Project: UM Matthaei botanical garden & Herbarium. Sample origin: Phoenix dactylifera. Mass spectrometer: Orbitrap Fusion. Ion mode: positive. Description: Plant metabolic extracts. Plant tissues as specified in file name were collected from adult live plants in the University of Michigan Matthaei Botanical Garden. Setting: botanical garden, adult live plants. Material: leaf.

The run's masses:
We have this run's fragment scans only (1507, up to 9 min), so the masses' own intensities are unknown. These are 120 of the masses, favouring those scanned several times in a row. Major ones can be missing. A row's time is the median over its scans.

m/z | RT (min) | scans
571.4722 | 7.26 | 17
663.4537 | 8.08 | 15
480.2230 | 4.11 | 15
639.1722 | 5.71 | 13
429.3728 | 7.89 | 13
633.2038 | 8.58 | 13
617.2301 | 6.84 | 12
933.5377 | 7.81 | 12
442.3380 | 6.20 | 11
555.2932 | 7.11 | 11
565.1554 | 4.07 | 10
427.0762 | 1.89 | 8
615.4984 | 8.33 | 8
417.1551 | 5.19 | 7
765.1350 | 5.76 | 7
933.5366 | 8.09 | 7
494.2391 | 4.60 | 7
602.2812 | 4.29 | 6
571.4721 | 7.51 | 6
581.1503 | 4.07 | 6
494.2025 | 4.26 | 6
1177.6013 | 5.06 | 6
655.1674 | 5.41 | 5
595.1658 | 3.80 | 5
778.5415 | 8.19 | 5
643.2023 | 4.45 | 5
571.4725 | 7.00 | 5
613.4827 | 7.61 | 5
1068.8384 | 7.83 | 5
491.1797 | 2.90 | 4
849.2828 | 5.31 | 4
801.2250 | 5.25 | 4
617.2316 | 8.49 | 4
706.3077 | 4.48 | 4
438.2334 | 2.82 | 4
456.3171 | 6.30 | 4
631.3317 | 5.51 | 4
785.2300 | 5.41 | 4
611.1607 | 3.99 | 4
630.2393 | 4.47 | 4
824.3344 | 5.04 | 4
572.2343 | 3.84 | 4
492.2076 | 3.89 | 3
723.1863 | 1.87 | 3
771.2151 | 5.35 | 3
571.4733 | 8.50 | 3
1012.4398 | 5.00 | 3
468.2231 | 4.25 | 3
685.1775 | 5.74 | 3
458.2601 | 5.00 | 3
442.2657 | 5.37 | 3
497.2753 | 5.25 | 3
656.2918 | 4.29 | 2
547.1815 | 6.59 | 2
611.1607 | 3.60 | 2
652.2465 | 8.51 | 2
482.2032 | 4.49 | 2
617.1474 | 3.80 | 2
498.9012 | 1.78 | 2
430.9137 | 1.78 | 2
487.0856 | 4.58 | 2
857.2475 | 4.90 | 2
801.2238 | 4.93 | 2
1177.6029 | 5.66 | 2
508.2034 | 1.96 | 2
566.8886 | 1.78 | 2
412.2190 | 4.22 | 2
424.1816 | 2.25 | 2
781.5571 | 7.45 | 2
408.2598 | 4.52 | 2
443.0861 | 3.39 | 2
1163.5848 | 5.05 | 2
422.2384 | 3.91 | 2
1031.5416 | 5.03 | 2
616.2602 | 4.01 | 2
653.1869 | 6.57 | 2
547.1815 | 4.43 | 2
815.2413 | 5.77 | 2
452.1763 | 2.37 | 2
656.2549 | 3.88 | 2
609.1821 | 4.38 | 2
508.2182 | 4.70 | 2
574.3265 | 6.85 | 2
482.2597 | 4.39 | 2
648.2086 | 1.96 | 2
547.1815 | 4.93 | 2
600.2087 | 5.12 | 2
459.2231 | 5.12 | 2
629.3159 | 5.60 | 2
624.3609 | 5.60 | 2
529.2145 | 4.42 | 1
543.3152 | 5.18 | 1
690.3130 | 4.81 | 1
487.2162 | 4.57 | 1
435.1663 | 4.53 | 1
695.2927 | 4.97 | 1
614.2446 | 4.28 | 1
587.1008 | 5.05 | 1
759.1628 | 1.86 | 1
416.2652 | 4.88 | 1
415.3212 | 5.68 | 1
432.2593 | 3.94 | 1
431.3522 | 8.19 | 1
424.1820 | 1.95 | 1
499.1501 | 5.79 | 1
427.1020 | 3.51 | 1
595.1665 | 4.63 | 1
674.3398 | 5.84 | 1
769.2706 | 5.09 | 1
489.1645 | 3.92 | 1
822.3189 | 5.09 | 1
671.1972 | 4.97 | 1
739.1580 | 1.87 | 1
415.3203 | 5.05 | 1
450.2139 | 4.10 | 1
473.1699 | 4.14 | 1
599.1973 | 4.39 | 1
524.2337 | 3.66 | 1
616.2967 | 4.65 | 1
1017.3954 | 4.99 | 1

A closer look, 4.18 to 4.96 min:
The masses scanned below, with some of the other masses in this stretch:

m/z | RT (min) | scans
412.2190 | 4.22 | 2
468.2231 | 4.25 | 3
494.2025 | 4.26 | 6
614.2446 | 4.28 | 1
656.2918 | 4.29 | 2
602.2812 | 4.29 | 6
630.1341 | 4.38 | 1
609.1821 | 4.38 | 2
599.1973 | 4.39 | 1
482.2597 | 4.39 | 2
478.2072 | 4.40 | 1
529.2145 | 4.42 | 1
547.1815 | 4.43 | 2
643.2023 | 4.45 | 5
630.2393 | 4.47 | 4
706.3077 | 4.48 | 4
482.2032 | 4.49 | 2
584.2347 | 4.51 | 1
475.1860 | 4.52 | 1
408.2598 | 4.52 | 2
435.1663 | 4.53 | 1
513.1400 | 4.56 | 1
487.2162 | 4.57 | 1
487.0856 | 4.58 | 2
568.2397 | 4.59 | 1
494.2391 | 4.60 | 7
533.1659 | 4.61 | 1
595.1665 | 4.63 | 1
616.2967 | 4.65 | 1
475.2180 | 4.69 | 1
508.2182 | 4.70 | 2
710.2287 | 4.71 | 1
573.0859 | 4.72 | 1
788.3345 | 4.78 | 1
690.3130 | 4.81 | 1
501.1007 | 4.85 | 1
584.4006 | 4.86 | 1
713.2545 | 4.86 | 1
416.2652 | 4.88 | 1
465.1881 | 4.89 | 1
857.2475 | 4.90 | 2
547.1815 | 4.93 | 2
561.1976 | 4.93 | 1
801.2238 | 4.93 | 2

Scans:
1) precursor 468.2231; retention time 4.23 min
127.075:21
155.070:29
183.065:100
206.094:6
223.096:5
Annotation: Ion C23H34NO9+, likely [M+NH4]+ of C23H30O9; structure open. Confidence 0.96.
Ranked candidates for C23H30O9 [M+NH4]+: 0.14 COc1cc(C(OC(C)=O)C(C)Oc2c(OC)cc(CO)cc2OC)cc(OC)c1OC (in silico); 0.86 none of these
Annotated peaks: 127.075 = C7H11O2+; 155.070 = C8H11O3+; 183.065 = C9H11O4+; 223.096 = C12H15O4+

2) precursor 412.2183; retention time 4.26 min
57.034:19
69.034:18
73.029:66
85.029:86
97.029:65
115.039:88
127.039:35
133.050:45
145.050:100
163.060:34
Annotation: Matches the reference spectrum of 3-Hexenylvicianoside. Formula C17H30O10, ion [M+NH4]+, structure CCC=CCCOC1OC(COC2OCC(O)C(O)C2O)C(O)C(O)C1O. Isomers are not excluded. Compound class: Lipids and lipid-like molecules / Fatty Acyls.
Annotated peaks: 57.034 = C3H5O+; 69.034 = C4H5O+; 73.029 = C3H5O2+; 85.029 = C4H5O2+; 97.029 = C5H5O2+; 115.039 = C5H7O3+; 127.039 = C6H7O3+; 133.050 = C5H9O4+; 145.050 = C6H9O4+; 163.060 = C6H11O5+

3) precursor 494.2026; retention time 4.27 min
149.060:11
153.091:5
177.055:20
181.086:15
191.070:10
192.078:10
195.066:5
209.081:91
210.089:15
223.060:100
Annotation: Ion C24H32NO10+, likely [M+NH4]+ of C24H28O10; structure open. Confidence 0.99.
Ranked candidates for C24H28O10 [M+NH4]+: 0.08 COc1cc(C(=O)C(COC(C)=O)Oc2c(OC)cc(C)cc2OC)cc(OC)c1OC(C)=O; 0.04 COc1cc(C(OC(C)=O)C(C)Oc2c(OC)cc(C=CC(=O)O)cc2OC)cc(OC)c1O (in silico); 0.88 none of these
Annotated peaks: 149.060 = C9H9O2+; 153.091 = C9H13O2+; 177.055 = C10H9O3+; 181.086 = C10H13O3+; 191.070 = C11H11O3+; 192.078 = C11H12O3+•; 195.066 = C10H11O4+; 209.081 = C11H13O4+; 210.089 = C11H14O4+•; 223.060 = C11H11O5+

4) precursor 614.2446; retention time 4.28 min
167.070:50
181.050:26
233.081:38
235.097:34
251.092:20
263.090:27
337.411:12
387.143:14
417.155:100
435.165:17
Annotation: Ion C28H40NO14+, likely [M+NH4]+ of C28H36O14; structure open. Confidence 0.98. Likely class: Lignan glycosides.
Ranked candidates for C28H36O14 [M+NH4]+: 0.06 COc1cc(C2OCC(C(=O)c3c(OC)cc(OC4OC(CO)C(O)C(O)C4O)cc3OC)C2CO)cc(OC)c1O; 0.06 COc1cc(C2OC(C(=O)c3cc(OC)c(OC4OC(CO)C(O)C(O)C4O)c(OC)c3)CC2CO)cc(OC)c1O; 0.05 COc1cc(C2OCC3(OC4OC(CO)C(O)C(O)C4O)C(c4cc(OC)c(O)c(OC)c4)OCC23)cc(OC)c1O; 0.83 none of these
Annotated peaks: 167.070 = C9H11O3+; 181.050 = C9H9O4+; 233.081 = C13H13O4+; 235.097 = C13H15O4+; 251.092 = C13H15O5+; 387.143 = C21H23O7+; 417.155 = C22H25O8+; 435.165 = C22H27O9+

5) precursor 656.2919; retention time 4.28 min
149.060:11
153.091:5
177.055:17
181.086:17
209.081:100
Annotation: The ion is C31H46NO14+. Confidence 0.97.
Annotated peaks: 149.060 = C9H9O2+; 153.091 = C9H13O2+; 177.055 = C10H9O3+; 181.086 = C10H13O3+; 209.081 = C11H13O4+

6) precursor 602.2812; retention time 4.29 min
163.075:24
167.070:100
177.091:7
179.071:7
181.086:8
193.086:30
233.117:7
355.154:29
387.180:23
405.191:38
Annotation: Tentatively COc1cc(CC(CO)C(COC2OC(CO)C(O)C(O)C2O)Cc2cc(OC)c(O)c(OC)c2)cc(OC)c1O or a related isomer (C28H40O13, [M+NH4]+). Confidence 0.51. Likely class: Lignan glycosides.
Ranked candidates for C28H40O13 [M+NH4]+: 0.23 COc1cc(CC(CO)C(COC2OC(CO)C(O)C(O)C2O)Cc2cc(OC)c(O)c(OC)c2)cc(OC)c1O; 0.04 COCC(Cc1cc(OC)c(O)c(OC)c1)C(COC1OC(CO)C(O)C(O)C1O)Cc1cc(O)c(O)c(OC)c1; 0.03 COc1cc(CC(CO)C(CO)Cc2cc(OC)c(OC3OC(CO)C(O)C(O)C3O)c(OC)c2)cc(OC)c1O; 0.70 none of these
Annotated peaks: 163.075 = C10H11O2+; 167.070 = C9H11O3+; 177.091 = C11H13O2+; 179.071 = C10H11O3+; 181.086 = C10H13O3+; 193.086 = C11H13O3+; 233.117 = C14H17O3+; 405.191 = C22H29O7+

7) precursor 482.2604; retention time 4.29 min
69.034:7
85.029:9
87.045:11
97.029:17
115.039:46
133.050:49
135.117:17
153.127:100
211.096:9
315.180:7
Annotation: Ion C21H40NO11+, likely [M+NH4]+ of C21H36O11; structure open. Confidence 0.99.
Annotated peaks: 69.034 = C4H5O+; 85.029 = C4H5O2+; 87.045 = C4H7O2+; 97.029 = C5H5O2+; 115.039 = C5H7O3+; 133.050 = C5H9O4+; 135.117 = C10H15+; 153.127 = C10H17O+; 211.096 = C11H15O4+; 315.180 = C16H27O6+

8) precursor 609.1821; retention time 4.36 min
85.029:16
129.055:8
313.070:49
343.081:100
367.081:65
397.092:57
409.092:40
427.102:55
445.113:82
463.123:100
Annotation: Tentatively COc1cc(-c2cc(=O)c3c(O)c(C4OC(CO)C(O)C(O)C4OC4OC(C)C(O)C(O)C4O)c(O)cc3o2)ccc1O or a related isomer (C28H32O15, [M+H]+). Confidence 0.52.
Annotated peaks: 85.029 = C4H5O2+; 129.055 = C6H9O3+; 313.070 = C17H13O6+; 343.081 = C18H15O7+; 367.081 = C20H15O7+; 397.092 = C21H17O8+; 427.102 = C22H19O9+; 445.113 = C22H21O10+; 463.123 = C22H23O11+

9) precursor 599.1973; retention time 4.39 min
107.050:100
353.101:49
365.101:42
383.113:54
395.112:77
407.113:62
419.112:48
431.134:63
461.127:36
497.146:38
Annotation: [M+H]+ of C27H34O15; best candidate, uncertain: Phloretin + C-Hex, C-Hex, O=C(CCc1ccc(O)cc1)c1c(O)c(C2OC(CO)C(O)C(O)C2O)c(O)c(C2OC(CO)C(O)C(O)C2O)c1O. Confidence 0.52. Likely class: Linear 1,3-diarylpropanoids.
Ranked candidates for C27H34O15 [M+H]+: 0.52 Phloretin + C-Hex, C-Hex, O=C(CCc1ccc(O)cc1)c1c(O)c(C2OC(CO)C(O)C(O)C2O)c(O)c(C2OC(CO)C(O)C(O)C2O)c1O; 0.03 O=C(CCc1cc(C2OC(CO)C(O)C(O)C2O)c(O)c(C2OC(CO)C(O)C(O)C2O)c1)c1c(O)cc(O)cc1O; 0.45 none of these
Annotated peaks: 107.050 = C7H7O+; 419.112 = C24H19O7+; 431.134 = C22H23O9+; 461.127 = C19H25O13+; 497.146 = C26H25O10+

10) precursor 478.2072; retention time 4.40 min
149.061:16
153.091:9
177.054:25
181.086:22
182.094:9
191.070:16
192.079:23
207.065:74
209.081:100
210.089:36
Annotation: Tentative composition C24H32NO9+. Confidence 0.80.
Annotated peaks: 149.061 = C9H9O2+; 153.091 = C9H13O2+; 177.054 = C10H9O3+; 181.086 = C10H13O3+; 191.070 = C11H11O3+; 192.079 = C11H12O3+•; 207.065 = C11H11O4+; 209.081 = C11H13O4+; 210.089 = C11H14O4+•

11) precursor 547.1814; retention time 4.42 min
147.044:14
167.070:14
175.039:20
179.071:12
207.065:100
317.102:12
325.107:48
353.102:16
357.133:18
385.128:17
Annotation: The ion is C27H31O12+. Confidence 0.92.
Annotated peaks: 147.044 = C9H7O2+; 167.070 = C9H11O3+; 175.039 = C10H7O3+; 179.071 = C10H11O3+; 207.065 = C11H11O4+; 317.102 = C17H17O6+; 325.107 = C19H17O5+; 353.102 = C20H17O6+; 357.133 = C20H21O6+; 385.128 = C21H21O7+

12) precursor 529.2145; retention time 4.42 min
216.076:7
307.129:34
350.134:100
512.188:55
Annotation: Ion C22H33N4O11+, likely [M+NH4]+ of C22H29N3O11; structure open. Confidence 0.89.
Annotated peaks: 216.076 = C11H10N3O2+; 307.129 = C15H19N2O5+; 350.134 = C16H20N3O6+; 512.188 = C22H30N3O11+

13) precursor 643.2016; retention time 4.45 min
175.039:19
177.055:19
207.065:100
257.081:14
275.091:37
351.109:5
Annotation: Ion C32H35O14+, likely [M+H]+ of C32H34O14; structure open. Confidence 0.85.
Annotated peaks: 175.039 = C10H7O3+; 177.055 = C10H9O3+; 207.065 = C11H11O4+; 257.081 = C15H13O4+; 275.091 = C15H15O5+; 351.109 = C17H19O8+

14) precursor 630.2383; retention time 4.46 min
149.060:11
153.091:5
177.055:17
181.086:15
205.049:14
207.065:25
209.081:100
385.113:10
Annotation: Ion C28H40NO15+, likely [M+NH4]+ of C28H36O15; structure open. Confidence 0.96.
Annotated peaks: 149.060 = C9H9O2+; 153.091 = C9H13O2+; 177.055 = C10H9O3+; 181.086 = C10H13O3+; 205.049 = C11H9O4+; 207.065 = C11H11O4+; 209.081 = C11H13O4+; 385.113 = C17H21O10+

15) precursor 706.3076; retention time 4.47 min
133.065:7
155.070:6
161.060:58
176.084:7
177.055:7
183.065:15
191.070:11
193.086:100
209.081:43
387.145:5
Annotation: Ion C35H48NO14+, likely [M+NH4]+ of C35H44O14; structure open. Confidence 0.98.
Annotated peaks: 133.065 = C9H9O+; 155.070 = C8H11O3+; 161.060 = C10H9O2+; 177.055 = C10H9O3+; 183.065 = C9H11O4+; 191.070 = C11H11O3+; 193.086 = C11H13O3+; 209.081 = C11H13O4+; 387.145 = C21H23O7+

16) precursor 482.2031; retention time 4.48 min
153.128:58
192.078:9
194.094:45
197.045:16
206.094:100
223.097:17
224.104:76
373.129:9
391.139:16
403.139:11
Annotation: Tentative composition C23H32NO10+. A better scan would help confirm this. Confidence 0.81.
Annotated peaks: 153.128 = C10H17O+; 194.094 = C11H14O3+•; 197.045 = C9H9O5+; 206.094 = C12H14O3+•; 223.097 = C12H15O4+; 224.104 = C12H16O4+•; 373.129 = C20H21O7+; 391.139 = C20H23O8+; 403.139 = C21H23O8+

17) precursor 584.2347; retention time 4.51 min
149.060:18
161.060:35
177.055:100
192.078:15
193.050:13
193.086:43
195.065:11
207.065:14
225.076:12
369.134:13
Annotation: Ion C27H38NO13+, likely [M+NH4]+ of C27H34O13; structure open. Confidence 1.00. Likely class: Benzodioxanes.
Ranked candidates for C27H34O13 [M+NH4]+: 0.15 COc1cc(C=CCO)cc2c1OC(CO)C(c1cc(OC)c(OC3OC(CO)C(O)C(O)C3O)c(OC)c1)O2 (in silico); 0.85 none of these
Annotated peaks: 149.060 = C9H9O2+; 161.060 = C10H9O2+; 177.055 = C10H9O3+; 192.078 = C11H12O3+•; 193.050 = C10H9O4+; 193.086 = C11H13O3+; 195.065 = C10H11O4+; 207.065 = C11H11O4+; 225.076 = C11H13O5+

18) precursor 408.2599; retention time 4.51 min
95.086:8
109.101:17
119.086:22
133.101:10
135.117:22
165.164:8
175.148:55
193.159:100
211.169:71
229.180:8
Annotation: Level 3: related to the [M+NH4]+ ion of a known compound, CC(=O)CCC1=C(C)C(OC2OC(CO)C(O)C(O)C2O)C(O)CC1(C)C, with +H2 (+2.0157 Da). So [M+NH4]+ of C19H34O8. The scaffold is a hypothesis.
Annotated peaks: 95.086 = C7H11+; 109.101 = C8H13+; 119.086 = C9H11+; 133.101 = C10H13+; 135.117 = C10H15+; 165.164 = C12H21+; 175.148 = C13H19+; 193.159 = C13H21O+; 211.169 = C13H23O2+; 229.180 = C13H25O3+

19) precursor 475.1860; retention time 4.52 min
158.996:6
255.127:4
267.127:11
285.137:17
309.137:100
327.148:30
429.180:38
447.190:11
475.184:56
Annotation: Mass differences fit CO to 447.190, CH2O2 to 429.180.

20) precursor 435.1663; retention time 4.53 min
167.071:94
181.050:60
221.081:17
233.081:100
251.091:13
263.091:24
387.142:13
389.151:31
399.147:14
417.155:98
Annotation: Tentatively Ciwujiatone, COc1cc(C(=O)C2COC(c3cc(OC)c(O)c(OC)c3)C2CO)cc(OC)c1O or a related isomer (C22H26O9, [M+H]+). Confidence 0.51. Likely class: Furanoid lignans.
Ranked candidates for C22H26O9 [M+H]+: 0.42 Ciwujiatone, COc1cc(C(=O)C2COC(c3cc(OC)c(O)c(OC)c3)C2CO)cc(OC)c1O; 0.03 COc1cc(C2OCC3C2COC3(O)c2cc(OC)c(O)c(OC)c2)cc(OC)c1O (in silico); 0.55 none of these
Annotated peaks: 167.071 = C9H11O3+; 181.050 = C9H9O4+; 221.081 = C12H13O4+; 233.081 = C13H13O4+; 251.091 = C13H15O5+; 263.091 = C14H15O5+; 417.155 = C22H25O8+

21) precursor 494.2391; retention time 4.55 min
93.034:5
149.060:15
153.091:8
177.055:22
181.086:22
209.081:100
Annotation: Ion C25H36NO9+, likely [M+NH4]+ of C25H32O9; structure open. Confidence 0.98.
Ranked candidates for C25H32O9 [M+NH4]+: 0.12 COc1cc(C(OC(C)=O)C(C)Oc2c(OC)cc(C=CCO)cc2OC)cc(OC)c1OC; 0.88 none of these
Annotated peaks: 93.034 = C6H5O+; 149.060 = C9H9O2+; 153.091 = C9H13O2+; 177.055 = C10H9O3+; 181.086 = C10H13O3+; 209.081 = C11H13O4+

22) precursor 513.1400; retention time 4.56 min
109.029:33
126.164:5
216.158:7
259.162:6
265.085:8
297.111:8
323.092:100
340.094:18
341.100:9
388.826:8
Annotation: Tentative composition C26H25O11+. Confidence 0.51.
Annotated peaks: 109.029 = C6H5O2+; 265.085 = C17H13O3+; 297.111 = C18H17O4+; 323.092 = C19H15O5+; 340.094 = C19H16O6+•

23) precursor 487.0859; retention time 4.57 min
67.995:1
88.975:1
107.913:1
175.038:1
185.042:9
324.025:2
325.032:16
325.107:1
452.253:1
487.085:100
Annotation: Tentatively Hyperoside, O=c1c(OC2OC(CO)C(O)C(O)C2O)c(-c2ccc(O)c(O)c2)oc2cc(O)cc(O)c12 or a related isomer (C21H20O12, [M+Na]+). Confidence 0.64. Likely class: Flavonoids.
Annotated peaks: 175.038 = C10H7O3+; 185.042 = C6H10NaO5+; 324.025 = C15H9NaO7+•; 325.032 = C15H10NaO7+; 325.107 = C19H17O5+; 487.085 = precursor

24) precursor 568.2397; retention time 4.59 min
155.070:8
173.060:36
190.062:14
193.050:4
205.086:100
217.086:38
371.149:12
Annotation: Ion C27H38NO12+, likely [M+NH4]+ of C27H34O12; structure open. Confidence 0.98. Likely class: Lignan glycosides.
Ranked candidates for C27H34O12 [M+NH4]+: 0.19 Eucommin A, COc1cc(C2OCC3C(c4cc(OC)c(OC5OC(CO)C(O)C(O)C5O)c(OC)c4)OCC23)ccc1O; 0.04 Isoeucommin A, COc1cc(C2OCC3C(c4cc(OC)c(O)c(OC)c4)OCC23)ccc1OC1OC(CO)C(O)C(O)C1O; 0.77 none of these
Annotated peaks: 155.070 = C8H11O3+; 173.060 = C11H9O2+; 190.062 = C11H10O3+•; 193.050 = C10H9O4+; 205.086 = C12H13O3+; 217.086 = C13H13O3+; 371.149 = C21H23O6+

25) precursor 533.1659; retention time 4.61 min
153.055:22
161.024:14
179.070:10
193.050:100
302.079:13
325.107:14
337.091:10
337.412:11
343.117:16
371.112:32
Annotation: Tentative composition C26H29O12+. Confidence 0.54.
Annotated peaks: 153.055 = C8H9O3+; 161.024 = C9H5O3+; 179.070 = C10H11O3+; 193.050 = C10H9O4+; 302.079 = C16H14O6+•; 325.107 = C19H17O5+; 337.091 = C16H17O8+; 343.117 = C19H19O6+; 371.112 = C20H19O7+

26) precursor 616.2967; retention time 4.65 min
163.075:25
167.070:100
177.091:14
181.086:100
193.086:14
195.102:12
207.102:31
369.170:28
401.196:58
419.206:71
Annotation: Ion C29H46NO13+, likely [M+NH4]+ of C29H42O13; structure open. Confidence 1.00. Likely class: Lignan glycosides.
Annotated peaks: 163.075 = C10H11O2+; 167.070 = C9H11O3+; 177.091 = C11H13O2+; 181.086 = C10H13O3+; 193.086 = C11H13O3+; 195.102 = C11H15O3+; 207.102 = C12H15O3+; 419.206 = C23H31O7+

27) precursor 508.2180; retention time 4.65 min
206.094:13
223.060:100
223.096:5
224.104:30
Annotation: Ion C25H34NO10+, likely [M+NH4]+ of C25H30O10; structure open. Confidence 0.99.
Annotated peaks: 206.094 = C12H14O3+•; 223.060 = C11H11O5+; 223.096 = C12H15O4+; 224.104 = C12H16O4+•

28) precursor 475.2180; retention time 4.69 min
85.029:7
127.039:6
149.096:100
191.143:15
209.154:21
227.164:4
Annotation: The ion is C22H35O11+. Confidence 0.92.
Annotated peaks: 85.029 = C4H5O2+; 127.039 = C6H7O3+; 149.096 = C10H13O+; 191.143 = C13H19O+; 209.154 = C13H21O2+; 227.164 = C13H23O3+

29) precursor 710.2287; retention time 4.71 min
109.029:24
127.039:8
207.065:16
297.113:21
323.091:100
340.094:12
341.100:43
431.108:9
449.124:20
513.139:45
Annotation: Ion C32H40NO17+, likely [M+NH4]+ of C32H36O17; structure open. Confidence 0.95. Likely class: Lignan glycosides.
Annotated peaks: 109.029 = C6H5O2+; 127.039 = C6H7O3+; 207.065 = C11H11O4+; 297.113 = C18H17O4+; 323.091 = C19H15O5+; 340.094 = C19H16O6+•; 513.139 = C26H25O11+

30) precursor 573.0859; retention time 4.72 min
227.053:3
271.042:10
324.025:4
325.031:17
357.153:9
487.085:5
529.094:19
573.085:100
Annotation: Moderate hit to Quercetin 3-O-malonylglucoside, O=C(O)CC(=O)OCC1OC(Oc2c(-c3ccc(O)c(O)c3)oc3cc(O)cc(O)c3c2=O)C(O)C(O)C1O; C24H22O15 as [M+Na]+. The formula is firmer than the structure. (Phenylpropanoids and polyketides > Flavonoids).
Annotated peaks: 227.053 = C8H12NaO6+; 271.042 = C9H12NaO8+; 325.031 = C15H10NaO7+; 487.085 = C21H20NaO12+; 529.094 = C23H22NaO13+; 573.085 = precursor

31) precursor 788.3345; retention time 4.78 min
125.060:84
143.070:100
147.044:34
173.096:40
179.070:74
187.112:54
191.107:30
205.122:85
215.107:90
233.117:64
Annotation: Tentative composition C36H54NO18+. Confidence 0.53.
Annotated peaks: 125.060 = C7H9O2+; 143.070 = C7H11O3+; 147.044 = C9H7O2+; 173.096 = C12H13O+; 179.070 = C10H11O3+; 187.112 = C13H15O+; 191.107 = C12H15O2+; 205.122 = C13H17O2+; 215.107 = C14H15O2+; 233.117 = C14H17O3+

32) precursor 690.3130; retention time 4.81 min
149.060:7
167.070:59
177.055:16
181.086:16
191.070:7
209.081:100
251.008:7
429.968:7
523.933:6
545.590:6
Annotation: Ion C35H48NO13+, likely [M+NH4]+ of C35H44O13; structure open. Confidence 0.89.
Annotated peaks: 149.060 = C9H9O2+; 167.070 = C9H11O3+; 177.055 = C10H9O3+; 181.086 = C10H13O3+; 191.070 = C11H11O3+; 209.081 = C11H13O4+

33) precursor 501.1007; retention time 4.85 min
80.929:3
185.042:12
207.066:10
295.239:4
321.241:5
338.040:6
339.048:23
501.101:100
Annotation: Tentatively Isorhamnetin-3-O-glucoside, COc1cc(-c2oc3cc(O)cc(O)c3c(=O)c2OC2OC(CO)C(O)C(O)C2O)ccc1O or a related isomer (C22H22O12, [M+Na]+). Confidence 0.62. Likely class: Flavonoids.
Annotated peaks: 185.042 = C6H10NaO5+; 207.066 = C11H11O4+; 338.040 = C16H11NaO7+•; 339.048 = C16H12NaO7+; 501.101 = precursor

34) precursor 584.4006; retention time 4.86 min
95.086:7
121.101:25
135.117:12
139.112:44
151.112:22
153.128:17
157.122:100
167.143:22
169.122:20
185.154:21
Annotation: Small ions: 153.128 C10H17O+, 135.117 C10H15+, 121.101 C9H13+, 95.086 C7H11+. Ranked ion formulas (unconfirmed): C28H58NO11+ 0.48.

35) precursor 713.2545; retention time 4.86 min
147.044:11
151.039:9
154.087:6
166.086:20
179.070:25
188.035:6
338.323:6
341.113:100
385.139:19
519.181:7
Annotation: Small ions: 154.087 C8H12NO2+. Ranked ion formulas (unconfirmed): C35H41N2O14+ 0.11.

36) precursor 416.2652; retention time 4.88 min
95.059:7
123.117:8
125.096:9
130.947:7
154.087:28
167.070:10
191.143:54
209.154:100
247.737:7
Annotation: The ion is C21H38NO7+. Confidence 0.95.
Annotated peaks: 123.117 = C9H15+; 125.096 = C8H13O+; 154.087 = C8H12NO2+; 167.070 = C9H11O3+; 191.143 = C13H19O+; 209.154 = C13H21O2+

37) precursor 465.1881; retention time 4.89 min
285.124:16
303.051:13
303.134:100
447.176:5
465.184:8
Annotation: Ion C22H29N2O9+, likely [M+H]+ of C22H28N2O9; structure open. Confidence 0.79.
Annotated peaks: 285.124 = C16H17N2O3+; 303.051 = C15H11O7+; 303.134 = C16H19N2O4+; 447.176 = C22H27N2O8+; 465.184 = precursor

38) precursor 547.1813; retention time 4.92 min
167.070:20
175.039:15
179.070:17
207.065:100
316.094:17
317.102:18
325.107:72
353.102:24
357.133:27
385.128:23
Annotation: The ion is C27H31O12+. Confidence 0.92.
Annotated peaks: 167.070 = C9H11O3+; 175.039 = C10H7O3+; 179.070 = C10H11O3+; 207.065 = C11H11O4+; 316.094 = C17H16O6+•; 317.102 = C17H17O6+; 325.107 = C19H17O5+; 353.102 = C20H17O6+; 357.133 = C20H21O6+; 385.128 = C21H21O7+

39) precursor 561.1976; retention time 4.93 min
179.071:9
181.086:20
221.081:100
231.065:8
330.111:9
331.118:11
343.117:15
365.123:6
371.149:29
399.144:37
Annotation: Mass differences fit C6H10O5 to 399.144. Ranked ion formulas (unconfirmed): C28H33O12+ 0.84. Under C28H33O12+: peaks explained: 399.144 C22H23O7+, 371.149 C21H23O6+, 365.123 C18H21O8+, 343.117 C19H19O6+, 331.118 C18H19O6+, 231.065 C13H11O4+, 221.081 C12H13O4+, 181.086 C10H13O3+, 179.071 C10H11O3+.

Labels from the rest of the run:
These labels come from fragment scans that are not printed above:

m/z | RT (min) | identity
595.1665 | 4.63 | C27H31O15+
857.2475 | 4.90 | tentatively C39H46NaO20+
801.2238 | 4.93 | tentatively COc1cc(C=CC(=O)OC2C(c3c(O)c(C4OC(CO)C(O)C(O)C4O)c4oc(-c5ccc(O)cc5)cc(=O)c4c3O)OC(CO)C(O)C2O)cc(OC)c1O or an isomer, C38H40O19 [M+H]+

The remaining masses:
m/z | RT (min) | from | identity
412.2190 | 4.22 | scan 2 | putatively 3-Hexenylvicianoside or an isomer, C17H30O10 [M+NH4]+
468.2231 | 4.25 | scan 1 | probably C23H30O9 [M+NH4]+
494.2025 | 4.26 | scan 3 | probably C24H28O10 [M+NH4]+
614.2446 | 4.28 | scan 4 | probably C28H36O14 [M+NH4]+
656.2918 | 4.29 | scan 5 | C31H46NO14+
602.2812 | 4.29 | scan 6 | tentatively COc1cc(CC(CO)C(COC2OC(CO)C(O)C(O)C2O)Cc2cc(OC)c(O)c(OC)c2)cc(OC)c1O or an isomer, C28H40O13 [M+NH4]+
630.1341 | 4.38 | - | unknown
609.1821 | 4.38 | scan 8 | tentatively COc1cc(-c2cc(=O)c3c(O)c(C4OC(CO)C(O)C(O)C4OC4OC(C)C(O)C(O)C4O)c(O)cc3o2)ccc1O or an isomer, C28H32O15 [M+H]+
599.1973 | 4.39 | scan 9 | tentatively Phloretin + C-Hex, C-Hex, C27H34O15 [M+H]+
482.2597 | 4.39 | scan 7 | probably C21H36O11 [M+NH4]+
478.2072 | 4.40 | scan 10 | tentatively C24H32NO9+
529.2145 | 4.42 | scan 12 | probably C22H29N3O11 [M+NH4]+
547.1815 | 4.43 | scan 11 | C27H31O12+
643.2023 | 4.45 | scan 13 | probably C32H34O14 [M+H]+
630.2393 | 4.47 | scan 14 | probably C28H36O15 [M+NH4]+
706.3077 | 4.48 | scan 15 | probably C35H44O14 [M+NH4]+
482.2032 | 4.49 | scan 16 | tentatively C23H32NO10+
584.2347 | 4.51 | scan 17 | probably C27H34O13 [M+NH4]+
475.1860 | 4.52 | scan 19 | unknown
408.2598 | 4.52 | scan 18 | probably C19H34O8 [M+NH4]+
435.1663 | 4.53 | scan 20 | tentatively Ciwujiatone or an isomer, C22H26O9 [M+H]+
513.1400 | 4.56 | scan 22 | tentatively C26H25O11+
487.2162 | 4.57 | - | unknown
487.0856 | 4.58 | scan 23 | tentatively Hyperoside or an isomer, C21H20O12 [M+Na]+
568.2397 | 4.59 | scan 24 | probably C27H34O12 [M+NH4]+
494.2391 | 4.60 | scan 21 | probably C25H32O9 [M+NH4]+
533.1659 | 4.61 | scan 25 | tentatively C26H29O12+
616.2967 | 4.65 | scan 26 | probably C29H42O13 [M+NH4]+
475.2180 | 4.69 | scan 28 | C22H35O11+
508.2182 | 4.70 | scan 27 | probably C25H30O10 [M+NH4]+
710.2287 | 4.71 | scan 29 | probably C32H36O17 [M+NH4]+
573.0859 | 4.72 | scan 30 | tentatively Quercetin 3-O-malonylglucoside or an isomer, C24H22O15 [M+Na]+
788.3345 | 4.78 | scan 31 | tentatively C36H54NO18+
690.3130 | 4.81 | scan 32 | probably C35H44O13 [M+NH4]+
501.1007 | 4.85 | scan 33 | tentatively Isorhamnetin-3-O-glucoside or an isomer, C22H22O12 [M+Na]+
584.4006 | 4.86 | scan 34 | unknown
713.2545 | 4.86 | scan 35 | unknown
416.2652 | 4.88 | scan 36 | C21H38NO7+
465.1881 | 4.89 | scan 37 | probably C22H28N2O9 [M+H]+
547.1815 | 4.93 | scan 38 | C27H31O12+
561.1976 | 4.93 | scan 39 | unknown